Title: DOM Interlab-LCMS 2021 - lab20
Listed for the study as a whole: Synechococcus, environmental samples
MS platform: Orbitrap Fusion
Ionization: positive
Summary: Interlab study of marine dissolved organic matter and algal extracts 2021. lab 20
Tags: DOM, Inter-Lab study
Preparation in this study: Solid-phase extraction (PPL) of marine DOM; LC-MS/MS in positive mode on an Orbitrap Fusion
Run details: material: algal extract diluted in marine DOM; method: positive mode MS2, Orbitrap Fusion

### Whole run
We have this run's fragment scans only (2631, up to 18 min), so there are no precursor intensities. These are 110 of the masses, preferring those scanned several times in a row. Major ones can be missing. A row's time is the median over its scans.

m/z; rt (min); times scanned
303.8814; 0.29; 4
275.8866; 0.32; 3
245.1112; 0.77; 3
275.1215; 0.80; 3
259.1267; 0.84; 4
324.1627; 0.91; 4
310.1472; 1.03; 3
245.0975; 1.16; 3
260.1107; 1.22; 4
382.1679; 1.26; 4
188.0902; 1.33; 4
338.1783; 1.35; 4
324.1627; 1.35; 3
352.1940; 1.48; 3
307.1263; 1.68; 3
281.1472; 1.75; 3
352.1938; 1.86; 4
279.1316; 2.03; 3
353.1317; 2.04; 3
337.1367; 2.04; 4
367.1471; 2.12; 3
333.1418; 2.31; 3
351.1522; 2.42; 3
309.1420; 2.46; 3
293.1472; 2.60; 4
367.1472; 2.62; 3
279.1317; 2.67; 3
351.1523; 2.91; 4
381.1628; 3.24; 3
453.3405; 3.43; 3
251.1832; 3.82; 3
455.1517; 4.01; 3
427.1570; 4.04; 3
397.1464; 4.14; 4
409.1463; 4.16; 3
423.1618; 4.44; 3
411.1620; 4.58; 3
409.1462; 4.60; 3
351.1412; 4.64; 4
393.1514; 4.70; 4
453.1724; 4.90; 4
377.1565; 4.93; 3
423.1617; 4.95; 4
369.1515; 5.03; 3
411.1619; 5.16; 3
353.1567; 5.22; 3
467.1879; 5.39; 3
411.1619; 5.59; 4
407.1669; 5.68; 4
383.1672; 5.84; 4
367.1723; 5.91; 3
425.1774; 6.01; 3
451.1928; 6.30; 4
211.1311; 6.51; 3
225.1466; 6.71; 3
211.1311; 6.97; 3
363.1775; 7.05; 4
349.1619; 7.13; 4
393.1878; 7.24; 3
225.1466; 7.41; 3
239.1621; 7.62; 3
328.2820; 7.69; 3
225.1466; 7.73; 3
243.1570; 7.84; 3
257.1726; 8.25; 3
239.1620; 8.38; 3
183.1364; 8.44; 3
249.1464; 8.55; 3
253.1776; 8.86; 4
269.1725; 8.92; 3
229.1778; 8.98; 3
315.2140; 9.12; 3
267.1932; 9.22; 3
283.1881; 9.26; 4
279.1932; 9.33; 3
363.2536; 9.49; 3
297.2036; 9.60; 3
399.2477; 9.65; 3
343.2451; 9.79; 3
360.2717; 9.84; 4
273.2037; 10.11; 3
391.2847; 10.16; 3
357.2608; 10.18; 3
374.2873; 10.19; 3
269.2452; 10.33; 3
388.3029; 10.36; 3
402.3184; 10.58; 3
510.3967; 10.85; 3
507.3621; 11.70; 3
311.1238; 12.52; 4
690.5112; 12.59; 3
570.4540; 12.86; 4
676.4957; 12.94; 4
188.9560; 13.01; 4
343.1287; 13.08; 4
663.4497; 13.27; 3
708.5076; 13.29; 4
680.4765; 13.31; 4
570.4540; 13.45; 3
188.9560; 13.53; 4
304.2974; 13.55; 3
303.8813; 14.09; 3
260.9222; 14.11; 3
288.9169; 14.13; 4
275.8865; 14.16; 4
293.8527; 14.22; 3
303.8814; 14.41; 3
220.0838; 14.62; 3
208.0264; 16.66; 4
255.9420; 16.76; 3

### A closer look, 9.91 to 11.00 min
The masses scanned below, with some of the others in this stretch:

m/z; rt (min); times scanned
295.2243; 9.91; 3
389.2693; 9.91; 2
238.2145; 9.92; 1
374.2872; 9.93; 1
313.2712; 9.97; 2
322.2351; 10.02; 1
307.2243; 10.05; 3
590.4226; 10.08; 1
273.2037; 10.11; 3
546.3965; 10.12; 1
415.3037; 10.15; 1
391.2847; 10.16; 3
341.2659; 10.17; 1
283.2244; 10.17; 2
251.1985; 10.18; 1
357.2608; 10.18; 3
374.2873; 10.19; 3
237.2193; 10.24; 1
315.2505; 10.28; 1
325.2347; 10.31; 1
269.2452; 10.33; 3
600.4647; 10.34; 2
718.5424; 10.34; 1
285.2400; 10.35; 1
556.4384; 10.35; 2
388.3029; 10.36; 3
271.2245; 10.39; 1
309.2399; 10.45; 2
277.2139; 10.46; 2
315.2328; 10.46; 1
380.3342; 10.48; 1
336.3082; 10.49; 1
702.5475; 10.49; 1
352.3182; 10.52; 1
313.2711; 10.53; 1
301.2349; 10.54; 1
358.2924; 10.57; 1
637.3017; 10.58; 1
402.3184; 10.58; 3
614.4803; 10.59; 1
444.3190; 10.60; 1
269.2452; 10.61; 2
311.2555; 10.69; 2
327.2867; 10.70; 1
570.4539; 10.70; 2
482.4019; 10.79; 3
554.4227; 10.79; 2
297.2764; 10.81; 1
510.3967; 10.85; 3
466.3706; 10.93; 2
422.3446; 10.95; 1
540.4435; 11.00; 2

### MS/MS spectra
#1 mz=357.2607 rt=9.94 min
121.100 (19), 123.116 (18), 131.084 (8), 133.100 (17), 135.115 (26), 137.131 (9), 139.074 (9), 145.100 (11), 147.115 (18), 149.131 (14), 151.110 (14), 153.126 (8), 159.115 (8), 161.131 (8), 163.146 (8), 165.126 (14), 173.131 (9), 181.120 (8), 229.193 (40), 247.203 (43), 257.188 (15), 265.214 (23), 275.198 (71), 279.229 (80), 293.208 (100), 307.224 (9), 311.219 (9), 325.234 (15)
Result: C20H37O5+; most likely C20H36O5 as [M+H]+. No structure assigned.
Assigned peaks:
325.234 = C19H33O4+ (CH4O lost)
311.219 = C18H31O4+ (C2H6O lost)
307.224 = C19H31O3+
293.208 = C18H29O3+
279.229 = C18H31O2+ (C2H6O3 lost)
275.198 = C18H27O2+
265.214 = C17H29O2+ (C3H8O3 lost)
257.188 = C18H25O+
247.203 = C17H27O+
229.193 = C17H25+
181.120 = C11H17O2+
173.131 = C13H17+
165.126 = C11H17O+
163.146 = C12H19+
161.131 = C12H17+
159.115 = C12H15+
153.126 = C10H17O+
151.110 = C10H15O+
149.131 = C11H17+
147.115 = C11H15+
145.100 = C11H13+
139.074 = C8H11O2+
137.131 = C10H17+
135.115 = C10H15+
133.100 = C10H13+
131.084 = C10H11+
123.116 = C9H15+
121.100 = C9H13+

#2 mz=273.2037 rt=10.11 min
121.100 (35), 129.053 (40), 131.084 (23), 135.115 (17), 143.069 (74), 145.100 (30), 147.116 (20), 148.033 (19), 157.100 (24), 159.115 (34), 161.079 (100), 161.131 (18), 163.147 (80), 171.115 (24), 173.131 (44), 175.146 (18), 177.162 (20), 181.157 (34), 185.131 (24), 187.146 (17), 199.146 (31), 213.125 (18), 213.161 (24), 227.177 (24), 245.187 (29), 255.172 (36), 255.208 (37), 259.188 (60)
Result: Tentative composition C15H29O4+.
Assigned peaks:
259.188 = C14H27O4+ (CH2 lost)
187.146 = C14H19+
185.131 = C14H17+
181.157 = C12H21O+ (C3H8O3 lost)
177.162 = C13H21+
175.146 = C13H19+
173.131 = C13H17+
171.115 = C13H15+
163.147 = C12H19+
161.131 = C12H17+
161.079 = C7H13O4+
159.115 = C12H15+
157.100 = C12H13+
147.116 = C11H15+
145.100 = C11H13+
143.069 = C7H11O3+
135.115 = C10H15+
131.084 = C10H11+
129.053 = C6H9O3+
121.100 = C9H13+

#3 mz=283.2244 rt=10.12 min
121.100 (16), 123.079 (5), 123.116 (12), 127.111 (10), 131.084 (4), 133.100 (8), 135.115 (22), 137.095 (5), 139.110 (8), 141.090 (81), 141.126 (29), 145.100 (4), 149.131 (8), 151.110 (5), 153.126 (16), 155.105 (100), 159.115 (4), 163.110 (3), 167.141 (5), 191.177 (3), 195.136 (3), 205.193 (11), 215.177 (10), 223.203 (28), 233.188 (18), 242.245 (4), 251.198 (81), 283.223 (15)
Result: Composition C17H31O3+; not identified further.
Assigned peaks:
283.223 = C17H31O3+ precursor
251.198 = C16H27O2+ (CH4O lost)
233.188 = C16H25O+
223.203 = C15H27O+ (C2H4O2 lost)
215.177 = C16H23+
205.193 = C15H25+ (C2H6O3 lost)
167.141 = C11H19O+
155.105 = C9H15O2+
153.126 = C10H17O+
151.110 = C10H15O+
149.131 = C11H17+
141.126 = C9H17O+
141.090 = C8H13O2+
139.110 = C9H15O+
137.095 = C9H13O+
135.115 = C10H15+
133.100 = C10H13+
127.111 = C8H15O+
123.116 = C9H15+
123.079 = C8H11O+
121.100 = C9H13+

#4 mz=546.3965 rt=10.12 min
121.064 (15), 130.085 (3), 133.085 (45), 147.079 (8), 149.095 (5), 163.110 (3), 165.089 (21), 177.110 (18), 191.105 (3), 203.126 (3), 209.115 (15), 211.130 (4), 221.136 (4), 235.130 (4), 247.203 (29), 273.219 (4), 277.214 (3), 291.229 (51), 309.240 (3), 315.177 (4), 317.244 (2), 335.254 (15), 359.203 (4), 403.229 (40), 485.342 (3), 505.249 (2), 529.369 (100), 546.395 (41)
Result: C29H56NO8+; most likely C29H52O8 as [M+NH4]+. No structure assigned. Class: Benzene and substituted derivatives.
Assigned peaks:
546.395 = C29H56NO8+ precursor
529.369 = C29H53O8+ (NH3 lost)
403.229 = C20H35O8+
359.203 = C18H31O7+
315.177 = C16H27O6+
291.229 = C19H31O2+
273.219 = C19H29O+
247.203 = C17H27O+
235.130 = C14H19O3+
211.130 = C12H19O3+
209.115 = C12H17O3+
165.089 = C10H13O2+
149.095 = C10H13O+
147.079 = C10H11O+
121.064 = C8H9O+
Chance of each structure for C29H52O8 [M+NH4]+:
CCCCCCC(C)(C)c1ccc(OCCOCCOCCOCCOCCOCCOCCO)cc1 (0.31)
CCCCCCCCCc1ccc(OCCOCCOCCOCCOCCOCCOCCO)cc1 (0.15)
CCC(C)CCC(CC)c1ccc(OCCOCCOCCOCCOCCOCCOCCO)cc1 (0.05)
CC(C)CCCCCCc1ccc(OCCOCCOCCOCCOCCOCCOCCO)cc1 (0.04)
not listed (0.45)

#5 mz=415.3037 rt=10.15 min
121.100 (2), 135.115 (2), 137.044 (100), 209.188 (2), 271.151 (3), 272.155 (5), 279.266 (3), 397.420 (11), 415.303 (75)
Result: Ranked ion formulas (unconfirmed): C24H39N4O2+ 0.12. Low-mass fragments fit 137.044 C5H5N4O+.

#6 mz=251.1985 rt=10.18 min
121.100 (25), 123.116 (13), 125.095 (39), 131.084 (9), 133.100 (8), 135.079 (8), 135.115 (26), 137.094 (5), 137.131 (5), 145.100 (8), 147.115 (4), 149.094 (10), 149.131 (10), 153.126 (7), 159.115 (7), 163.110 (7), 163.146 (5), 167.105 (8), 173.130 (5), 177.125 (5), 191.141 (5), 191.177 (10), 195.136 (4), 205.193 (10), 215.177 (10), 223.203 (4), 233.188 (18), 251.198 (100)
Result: Composition C16H27O2+; not identified further.
Assigned peaks:
251.198 = C16H27O2+ precursor
233.188 = C16H25O+ (H2O lost)
223.203 = C15H27O+ (CO lost)
215.177 = C16H23+ (2 H2O lost)
205.193 = C15H25+ (CH2O2 lost)
195.136 = C12H19O2+ (C4H8 lost)
191.177 = C14H23+ (C2H4O2 lost)
191.141 = C13H19O+ (C3H8O lost)
177.125 = C12H17O+ (C4H10O lost)
173.130 = C13H17+
167.105 = C10H15O2+ (C6H12 lost)
163.146 = C12H19+ (C4H8O2 lost)
163.110 = C11H15O+ (C5H12O lost)
153.126 = C10H17O+ (C6H10O lost)
149.131 = C11H17+
149.094 = C10H13O+
147.115 = C11H15+
137.131 = C10H17+
137.094 = C9H13O+
135.115 = C10H15+
135.079 = C9H11O+
133.100 = C10H13+
131.084 = C10H11+
125.095 = C8H13O+
123.116 = C9H15+
121.100 = C9H13+

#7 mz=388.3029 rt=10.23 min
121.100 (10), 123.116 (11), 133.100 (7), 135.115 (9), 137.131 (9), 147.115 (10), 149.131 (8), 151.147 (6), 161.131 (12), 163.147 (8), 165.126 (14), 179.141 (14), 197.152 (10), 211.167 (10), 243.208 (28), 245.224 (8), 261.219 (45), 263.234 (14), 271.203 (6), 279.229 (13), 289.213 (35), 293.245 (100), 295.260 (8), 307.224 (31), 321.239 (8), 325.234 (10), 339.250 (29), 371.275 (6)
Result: Composition C21H42NO5+; not identified further.
Assigned peaks:
371.275 = C21H39O5+ (NH3 lost)
339.250 = C20H35O4+
325.234 = C19H33O4+
321.239 = C20H33O3+
307.224 = C19H31O3+
295.260 = C19H35O2+ (C2H7NO3 lost)
293.245 = C19H33O2+
289.213 = C19H29O2+
279.229 = C18H31O2+
271.203 = C19H27O+
263.234 = C18H31O+
261.219 = C18H29O+
245.224 = C18H29+
243.208 = C18H27+
211.167 = C13H23O2+
197.152 = C12H21O2+
179.141 = C12H19O+
165.126 = C11H17O+
163.147 = C12H19+
161.131 = C12H17+
151.147 = C11H19+
149.131 = C11H17+
147.115 = C11H15+
137.131 = C10H17+
135.115 = C10H15+
133.100 = C10H13+
123.116 = C9H15+
121.100 = C9H13+

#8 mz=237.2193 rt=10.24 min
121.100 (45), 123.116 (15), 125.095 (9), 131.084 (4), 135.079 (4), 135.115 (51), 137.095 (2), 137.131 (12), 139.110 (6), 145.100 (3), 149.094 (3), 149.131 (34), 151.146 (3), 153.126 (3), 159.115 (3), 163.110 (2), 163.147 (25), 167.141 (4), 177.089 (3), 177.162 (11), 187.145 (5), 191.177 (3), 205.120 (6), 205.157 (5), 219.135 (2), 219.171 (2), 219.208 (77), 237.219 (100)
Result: Composition C16H29O+; not identified further.
Assigned peaks:
237.219 = C16H29O+ precursor
219.208 = C16H27+ (H2O lost)
191.177 = C14H23+ (C2H6O lost)
177.162 = C13H21+ (C3H8O lost)
167.141 = C11H19O+ (C5H10 lost)
163.147 = C12H19+ (C4H10O lost)
153.126 = C10H17O+ (C6H12 lost)
151.146 = C11H19+ (C5H10O lost)
149.131 = C11H17+ (C5H12O lost)
139.110 = C9H15O+ (C7H14 lost)
137.131 = C10H17+
135.115 = C10H15+
125.095 = C8H13O+
123.116 = C9H15+
121.100 = C9H13+

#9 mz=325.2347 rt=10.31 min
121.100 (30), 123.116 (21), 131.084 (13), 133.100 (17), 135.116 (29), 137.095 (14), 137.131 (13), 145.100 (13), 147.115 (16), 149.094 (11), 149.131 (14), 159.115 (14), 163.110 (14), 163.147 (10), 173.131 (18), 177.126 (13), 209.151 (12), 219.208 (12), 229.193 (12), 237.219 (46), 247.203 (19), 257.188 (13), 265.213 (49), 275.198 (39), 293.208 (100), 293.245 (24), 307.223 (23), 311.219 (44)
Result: Composition C19H33O4+; not identified further.
Assigned peaks:
311.219 = C18H31O4+ (CH2 lost)
307.223 = C19H31O3+ (H2O lost)
293.208 = C18H29O3+ (CH4O lost)
275.198 = C18H27O2+
265.213 = C17H29O2+ (C2H4O2 lost)
257.188 = C18H25O+
247.203 = C17H27O+ (C2H6O3 lost)
237.219 = C16H29O+ (C3H4O3 lost)
229.193 = C17H25+
219.208 = C16H27+
209.151 = C13H21O2+
177.126 = C12H17O+
173.131 = C13H17+
163.147 = C12H19+
163.110 = C11H15O+
159.115 = C12H15+
149.131 = C11H17+
149.094 = C10H13O+
147.115 = C11H15+
145.100 = C11H13+
137.131 = C10H17+
137.095 = C9H13O+
135.116 = C10H15+
133.100 = C10H13+
131.084 = C10H11+
123.116 = C9H15+
121.100 = C9H13+

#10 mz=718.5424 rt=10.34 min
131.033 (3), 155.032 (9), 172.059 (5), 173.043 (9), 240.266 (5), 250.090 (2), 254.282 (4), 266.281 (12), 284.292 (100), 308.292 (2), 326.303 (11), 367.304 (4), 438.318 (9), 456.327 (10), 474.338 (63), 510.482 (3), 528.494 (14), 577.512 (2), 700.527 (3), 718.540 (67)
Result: Tentative composition C39H76NO10+.
Assigned peaks:
718.540 = C39H76NO10+ precursor
528.494 = C32H66NO4+
474.338 = C25H48NO7+
456.327 = C25H46NO6+
326.303 = C20H40NO2+
284.292 = C18H38NO+
266.281 = C18H36N+
254.282 = C17H36N+
240.266 = C16H34N+
173.043 = C7H9O5+
172.059 = C7H10NO4+
155.032 = C7H7O4+

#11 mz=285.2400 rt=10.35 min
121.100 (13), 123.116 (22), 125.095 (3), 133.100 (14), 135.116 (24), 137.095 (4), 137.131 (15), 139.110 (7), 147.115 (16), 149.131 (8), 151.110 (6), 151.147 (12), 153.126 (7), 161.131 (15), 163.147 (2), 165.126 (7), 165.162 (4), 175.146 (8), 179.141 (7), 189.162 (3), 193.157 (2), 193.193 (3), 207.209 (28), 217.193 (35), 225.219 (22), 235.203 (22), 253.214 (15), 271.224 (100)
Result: Composition C17H33O3+; not identified further. Class: Fatty Acyls. May be an in-source fragment.
Assigned peaks:
271.224 = C16H31O3+ (CH2 lost)
253.214 = C16H29O2+ (CH4O lost)
235.203 = C16H27O+
225.219 = C15H29O+ (C2H4O2 lost)
217.193 = C16H25+
207.209 = C15H27+ (C2H6O3 lost)
153.126 = C10H17O+
151.147 = C11H19+
151.110 = C10H15O+
149.131 = C11H17+
147.115 = C11H15+
139.110 = C9H15O+
137.131 = C10H17+
135.116 = C10H15+
133.100 = C10H13+
123.116 = C9H15+
121.100 = C9H13+

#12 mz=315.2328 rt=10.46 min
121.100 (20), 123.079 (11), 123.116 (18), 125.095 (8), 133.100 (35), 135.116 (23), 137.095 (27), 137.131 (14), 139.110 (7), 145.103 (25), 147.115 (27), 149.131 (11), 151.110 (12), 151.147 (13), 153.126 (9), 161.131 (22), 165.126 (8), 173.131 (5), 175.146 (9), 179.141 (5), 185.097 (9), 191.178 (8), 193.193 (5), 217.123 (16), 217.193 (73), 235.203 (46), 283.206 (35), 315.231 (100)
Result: C18H35O2S+; most likely C18H34O2S as [M+H]+. No structure assigned.
Assigned peaks:
315.231 = C18H35O2S+ precursor
283.206 = C17H31OS+ (CH4O lost)
235.203 = C16H27O+
217.193 = C16H25+
217.123 = C11H21O2S+ (C7H14 lost)
193.193 = C14H25+
191.178 = C14H23+
185.097 = C10H17OS+
179.141 = C12H19O+
173.131 = C13H17+
165.126 = C11H17O+
161.131 = C12H17+
153.126 = C10H17O+
151.147 = C11H19+
151.110 = C10H15O+
149.131 = C11H17+
147.115 = C11H15+
145.103 = C8H17S+
139.110 = C9H15O+
137.131 = C10H17+
137.095 = C9H13O+
135.116 = C10H15+
133.100 = C10H13+
125.095 = C8H13O+
123.116 = C9H15+
123.079 = C8H11O+
121.100 = C9H13+

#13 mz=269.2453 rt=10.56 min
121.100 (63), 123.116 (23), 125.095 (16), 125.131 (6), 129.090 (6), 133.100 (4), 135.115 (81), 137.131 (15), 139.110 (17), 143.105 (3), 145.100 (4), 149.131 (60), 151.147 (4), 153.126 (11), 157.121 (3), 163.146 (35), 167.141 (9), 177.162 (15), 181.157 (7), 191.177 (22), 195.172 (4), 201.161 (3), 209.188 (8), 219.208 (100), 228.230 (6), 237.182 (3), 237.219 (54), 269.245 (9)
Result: A weak lead: FA 16:1 methyl ester, C17H32O2, [M+H]+.
Assigned peaks:
269.245 = C17H33O2+ precursor
237.219 = C16H29O+ (CH4O lost)
219.208 = C16H27+
209.188 = C14H25O+ (C3H8O lost)
195.172 = C13H23O+ (C4H10O lost)
191.177 = C14H23+
181.157 = C12H21O+ (C5H12O lost)
167.141 = C11H19O+
153.126 = C10H17O+
139.110 = C9H15O+
137.131 = C10H17+
135.115 = C10H15+
129.090 = C7H13O2+
125.131 = C9H17+
125.095 = C8H13O+
123.116 = C9H15+
121.100 = C9H13+

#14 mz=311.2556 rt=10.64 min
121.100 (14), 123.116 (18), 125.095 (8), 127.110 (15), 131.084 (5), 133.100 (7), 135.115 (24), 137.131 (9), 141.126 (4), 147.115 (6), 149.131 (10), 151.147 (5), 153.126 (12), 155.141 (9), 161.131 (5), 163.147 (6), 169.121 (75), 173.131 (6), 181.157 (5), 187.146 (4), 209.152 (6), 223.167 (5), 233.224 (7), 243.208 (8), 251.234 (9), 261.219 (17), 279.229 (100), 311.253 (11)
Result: Likely the lipid FA 18:2;O methyl ester (C19H34O3, [M+H]+).
Assigned peaks:
311.253 = C19H35O3+ precursor
279.229 = C18H31O2+ (CH4O lost)
261.219 = C18H29O+
251.234 = C17H31O+ (C2H4O2 lost)
243.208 = C18H27+
233.224 = C17H29+ (C2H6O3 lost)
223.167 = C14H23O2+ (C5H12O lost)
209.152 = C13H21O2+
181.157 = C12H21O+
169.121 = C10H17O2+
163.147 = C12H19+
161.131 = C12H17+
155.141 = C10H19O+
153.126 = C10H17O+
151.147 = C11H19+
149.131 = C11H17+
147.115 = C11H15+
141.126 = C9H17O+
137.131 = C10H17+
135.115 = C10H15+
133.100 = C10H13+
131.084 = C10H11+
127.110 = C8H15O+
125.095 = C8H13O+
123.116 = C9H15+
121.100 = C9H13+

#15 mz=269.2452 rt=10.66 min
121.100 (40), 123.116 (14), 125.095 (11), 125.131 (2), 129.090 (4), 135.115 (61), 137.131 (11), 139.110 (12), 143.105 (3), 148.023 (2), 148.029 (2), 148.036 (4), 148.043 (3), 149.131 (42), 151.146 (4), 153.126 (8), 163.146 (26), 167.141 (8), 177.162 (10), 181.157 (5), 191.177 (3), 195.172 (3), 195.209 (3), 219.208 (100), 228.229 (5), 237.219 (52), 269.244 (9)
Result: A weak lead: FA 16:1 methyl ester, C17H32O2, [M+H]+.
Assigned peaks:
269.244 = C17H33O2+ precursor
237.219 = C16H29O+ (CH4O lost)
219.208 = C16H27+
181.157 = C12H21O+ (C5H12O lost)
167.141 = C11H19O+
153.126 = C10H17O+
139.110 = C9H15O+
137.131 = C10H17+
135.115 = C10H15+
125.095 = C8H13O+
123.116 = C9H15+
121.100 = C9H13+

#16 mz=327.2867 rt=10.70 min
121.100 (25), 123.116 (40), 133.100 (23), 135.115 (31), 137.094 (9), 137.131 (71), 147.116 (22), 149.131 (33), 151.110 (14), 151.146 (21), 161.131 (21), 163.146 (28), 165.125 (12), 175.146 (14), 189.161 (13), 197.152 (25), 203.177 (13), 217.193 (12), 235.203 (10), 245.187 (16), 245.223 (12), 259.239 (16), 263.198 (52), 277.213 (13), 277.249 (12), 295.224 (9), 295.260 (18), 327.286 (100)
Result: Tentative composition C20H39O3+.
Assigned peaks:
327.286 = C20H39O3+ precursor
295.260 = C19H35O2+ (CH4O lost)
277.249 = C19H33O+
259.239 = C19H31+
245.223 = C18H29+
197.152 = C12H21O2+
175.146 = C13H19+
165.125 = C11H17O+
163.146 = C12H19+
161.131 = C12H17+
151.146 = C11H19+
151.110 = C10H15O+
149.131 = C11H17+
147.116 = C11H15+
137.131 = C10H17+
137.094 = C9H13O+
135.115 = C10H15+
133.100 = C10H13+
123.116 = C9H15+
121.100 = C9H13+
Chance of each structure for C20H38O3 [M+H]+:
2-Oxophytanic acid, CC(C)CCCC(C)CCCC(C)CCCC(C)C(=O)C(=O)O (0.13)
methyl (Z,12S)-12-methoxyoctadec-9-enoate, CCCCCCC(CC=CCCCCCCCC(=O)OC)OC (0.04)
not listed (0.83)

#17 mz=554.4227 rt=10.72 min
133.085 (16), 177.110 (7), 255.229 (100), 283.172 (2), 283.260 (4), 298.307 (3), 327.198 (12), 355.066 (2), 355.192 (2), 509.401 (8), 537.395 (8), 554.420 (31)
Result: [M+NH4]+ of C28H56O9; probably CCCCCCCCCCCCCC(=O)OCCOCCOCCOCCOCCOCCOCCO or a near isomer. Class: Fatty Acyls.
Assigned peaks:
554.420 = C28H60NO9+ precursor
537.395 = C28H57O9+ (NH3 lost)
509.401 = C27H57O8+ (CH3NO lost)
327.198 = C14H31O8+
255.229 = C16H31O2+
177.110 = C8H17O4+
133.085 = C6H13O3+

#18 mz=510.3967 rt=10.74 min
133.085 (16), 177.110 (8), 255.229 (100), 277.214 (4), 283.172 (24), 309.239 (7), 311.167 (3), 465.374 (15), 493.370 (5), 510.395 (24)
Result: Neutral losses: CH3NO to 465.374. Low-mass fragments fit 133.085 C6H13O3+. Often a marker: 133.085 (polyethylene glycol unit); isomers are possible.

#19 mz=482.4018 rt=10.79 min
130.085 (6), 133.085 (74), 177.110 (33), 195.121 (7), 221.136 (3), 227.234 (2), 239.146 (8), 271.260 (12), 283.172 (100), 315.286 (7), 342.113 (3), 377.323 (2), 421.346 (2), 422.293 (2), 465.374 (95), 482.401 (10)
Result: C25H56NO7+; most likely C25H52O7 as [M+NH4]+. No structure assigned. Class: Organooxygen compounds.
Assigned peaks:
482.401 = C25H56NO7+ precursor
465.374 = C25H53O7+ (NH3 lost)
283.172 = C12H27O7+
239.146 = C10H23O6+
195.121 = C8H19O5+
Chance of each structure for C25H52O7 [M+NH4]+:
CCCCCCCCCCCCCOCCOCCOCCOCCOCCOCCO (0.33)
CC(C)CCCCCCCCCCOCCOCCOCCOCCOCCOCCO (0.15)
not listed (0.52)

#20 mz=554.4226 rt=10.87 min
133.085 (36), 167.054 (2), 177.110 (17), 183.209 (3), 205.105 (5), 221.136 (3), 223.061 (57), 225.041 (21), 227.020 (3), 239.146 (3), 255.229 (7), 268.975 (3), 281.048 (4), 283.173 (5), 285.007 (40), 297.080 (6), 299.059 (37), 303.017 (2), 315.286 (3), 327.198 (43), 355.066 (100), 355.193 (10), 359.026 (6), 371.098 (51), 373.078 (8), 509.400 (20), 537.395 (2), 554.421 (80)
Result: Tentative composition C28H60NO9+. This scan alone may not settle the call.

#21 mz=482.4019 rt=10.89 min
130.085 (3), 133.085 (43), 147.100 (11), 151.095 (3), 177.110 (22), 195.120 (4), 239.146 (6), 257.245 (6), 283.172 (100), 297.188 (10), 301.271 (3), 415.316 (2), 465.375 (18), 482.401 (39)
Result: C25H56NO7+; most likely C25H52O7 as [M+NH4]+. No structure assigned.
Assigned peaks:
482.401 = C25H56NO7+ precursor
465.375 = C25H53O7+ (NH3 lost)
297.188 = C13H29O7+
283.172 = C12H27O7+
257.245 = C16H33O2+
239.146 = C10H23O6+
195.120 = C8H19O5+
147.100 = C7H15O3+
Chance of each structure for C25H52O7 [M+NH4]+:
CCCCCCCCCCCCCOCCOCCOCCOCCOCCOCCO (0.24)
CCCCCCCCCCCC(C)OCCOCCOCCOCCOCCOCCO (in silico) (0.08)
not listed (0.68)

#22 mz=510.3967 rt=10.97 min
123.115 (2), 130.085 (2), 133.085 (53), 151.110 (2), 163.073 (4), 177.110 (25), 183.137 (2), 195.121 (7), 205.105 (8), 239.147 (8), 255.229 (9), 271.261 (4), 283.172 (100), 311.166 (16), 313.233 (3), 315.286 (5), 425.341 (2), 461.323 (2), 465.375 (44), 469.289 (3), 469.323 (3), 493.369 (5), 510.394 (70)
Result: Ranked ion formulas (unconfirmed): C26H56NO8+ 0.45. Neutral losses: CH3NO to 465.375. Low-mass fragments fit 133.085 C6H13O3+. Often a marker: 133.085 (polyethylene glycol unit); isomers are possible.

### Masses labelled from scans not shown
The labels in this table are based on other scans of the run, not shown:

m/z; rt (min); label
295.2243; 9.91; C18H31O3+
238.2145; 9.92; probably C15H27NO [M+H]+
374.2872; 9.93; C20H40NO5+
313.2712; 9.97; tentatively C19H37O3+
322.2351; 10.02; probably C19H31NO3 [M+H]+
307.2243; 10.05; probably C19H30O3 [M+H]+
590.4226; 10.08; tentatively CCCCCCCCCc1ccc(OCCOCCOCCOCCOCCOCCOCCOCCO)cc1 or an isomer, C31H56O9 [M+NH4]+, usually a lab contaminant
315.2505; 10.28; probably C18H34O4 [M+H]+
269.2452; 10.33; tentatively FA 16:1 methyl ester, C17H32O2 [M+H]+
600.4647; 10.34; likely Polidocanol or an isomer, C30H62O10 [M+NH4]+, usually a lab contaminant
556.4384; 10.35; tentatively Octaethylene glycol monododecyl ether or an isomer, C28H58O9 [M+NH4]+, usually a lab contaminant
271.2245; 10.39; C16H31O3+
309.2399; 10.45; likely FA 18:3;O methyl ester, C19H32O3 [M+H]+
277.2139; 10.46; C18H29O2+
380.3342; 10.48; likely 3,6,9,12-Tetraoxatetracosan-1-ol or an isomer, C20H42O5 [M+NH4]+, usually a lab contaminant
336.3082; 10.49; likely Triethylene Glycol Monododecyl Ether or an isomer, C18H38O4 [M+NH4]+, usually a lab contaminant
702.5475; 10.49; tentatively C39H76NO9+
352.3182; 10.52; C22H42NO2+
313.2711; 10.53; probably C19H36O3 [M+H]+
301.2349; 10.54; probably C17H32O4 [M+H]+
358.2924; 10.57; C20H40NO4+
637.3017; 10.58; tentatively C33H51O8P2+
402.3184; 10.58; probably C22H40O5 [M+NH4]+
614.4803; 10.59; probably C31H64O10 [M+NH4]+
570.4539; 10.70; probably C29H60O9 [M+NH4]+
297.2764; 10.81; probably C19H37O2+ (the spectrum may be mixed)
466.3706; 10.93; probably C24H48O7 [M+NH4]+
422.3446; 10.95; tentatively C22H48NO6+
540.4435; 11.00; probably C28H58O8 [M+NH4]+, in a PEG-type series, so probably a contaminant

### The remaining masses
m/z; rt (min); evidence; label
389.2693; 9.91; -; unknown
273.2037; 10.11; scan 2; tentatively C15H29O4+
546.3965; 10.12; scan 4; probably C29H52O8 [M+NH4]+
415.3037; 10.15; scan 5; unknown
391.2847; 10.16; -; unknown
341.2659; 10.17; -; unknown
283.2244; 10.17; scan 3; C17H31O3+
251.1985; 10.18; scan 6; C16H27O2+
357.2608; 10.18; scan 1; probably C20H36O5 [M+H]+
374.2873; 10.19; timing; probably [M+NH4]+ of the molecule that gives 357.2608 (C20H36O5)
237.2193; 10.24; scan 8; C16H29O+
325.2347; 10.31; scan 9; C19H33O4+
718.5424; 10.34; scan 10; tentatively C39H76NO10+
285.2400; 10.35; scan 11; C17H33O3+
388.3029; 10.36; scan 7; C21H42NO5+
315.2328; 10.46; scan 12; probably C18H34O2S [M+H]+
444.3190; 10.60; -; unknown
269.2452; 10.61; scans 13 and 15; tentatively FA 16:1 methyl ester, C17H32O2 [M+H]+
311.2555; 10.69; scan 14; likely FA 18:2;O methyl ester, C19H34O3 [M+H]+
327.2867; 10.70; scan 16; tentatively C20H39O3+
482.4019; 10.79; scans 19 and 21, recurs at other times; probably C25H52O7 [M+NH4]+ (perhaps background, or a peak's tail)
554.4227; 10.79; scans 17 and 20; likely CCCCCCCCCCCCCC(=O)OCCOCCOCCOCCOCCOCCOCCO or an isomer, C28H56O9 [M+NH4]+, usually a lab contaminant
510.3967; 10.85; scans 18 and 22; unknown

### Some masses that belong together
- At 10.18 min, 2 masses probably come from one molecule, C20H36O5: 357.2608 [M+H]+ and 374.2873 [M+NH4]+.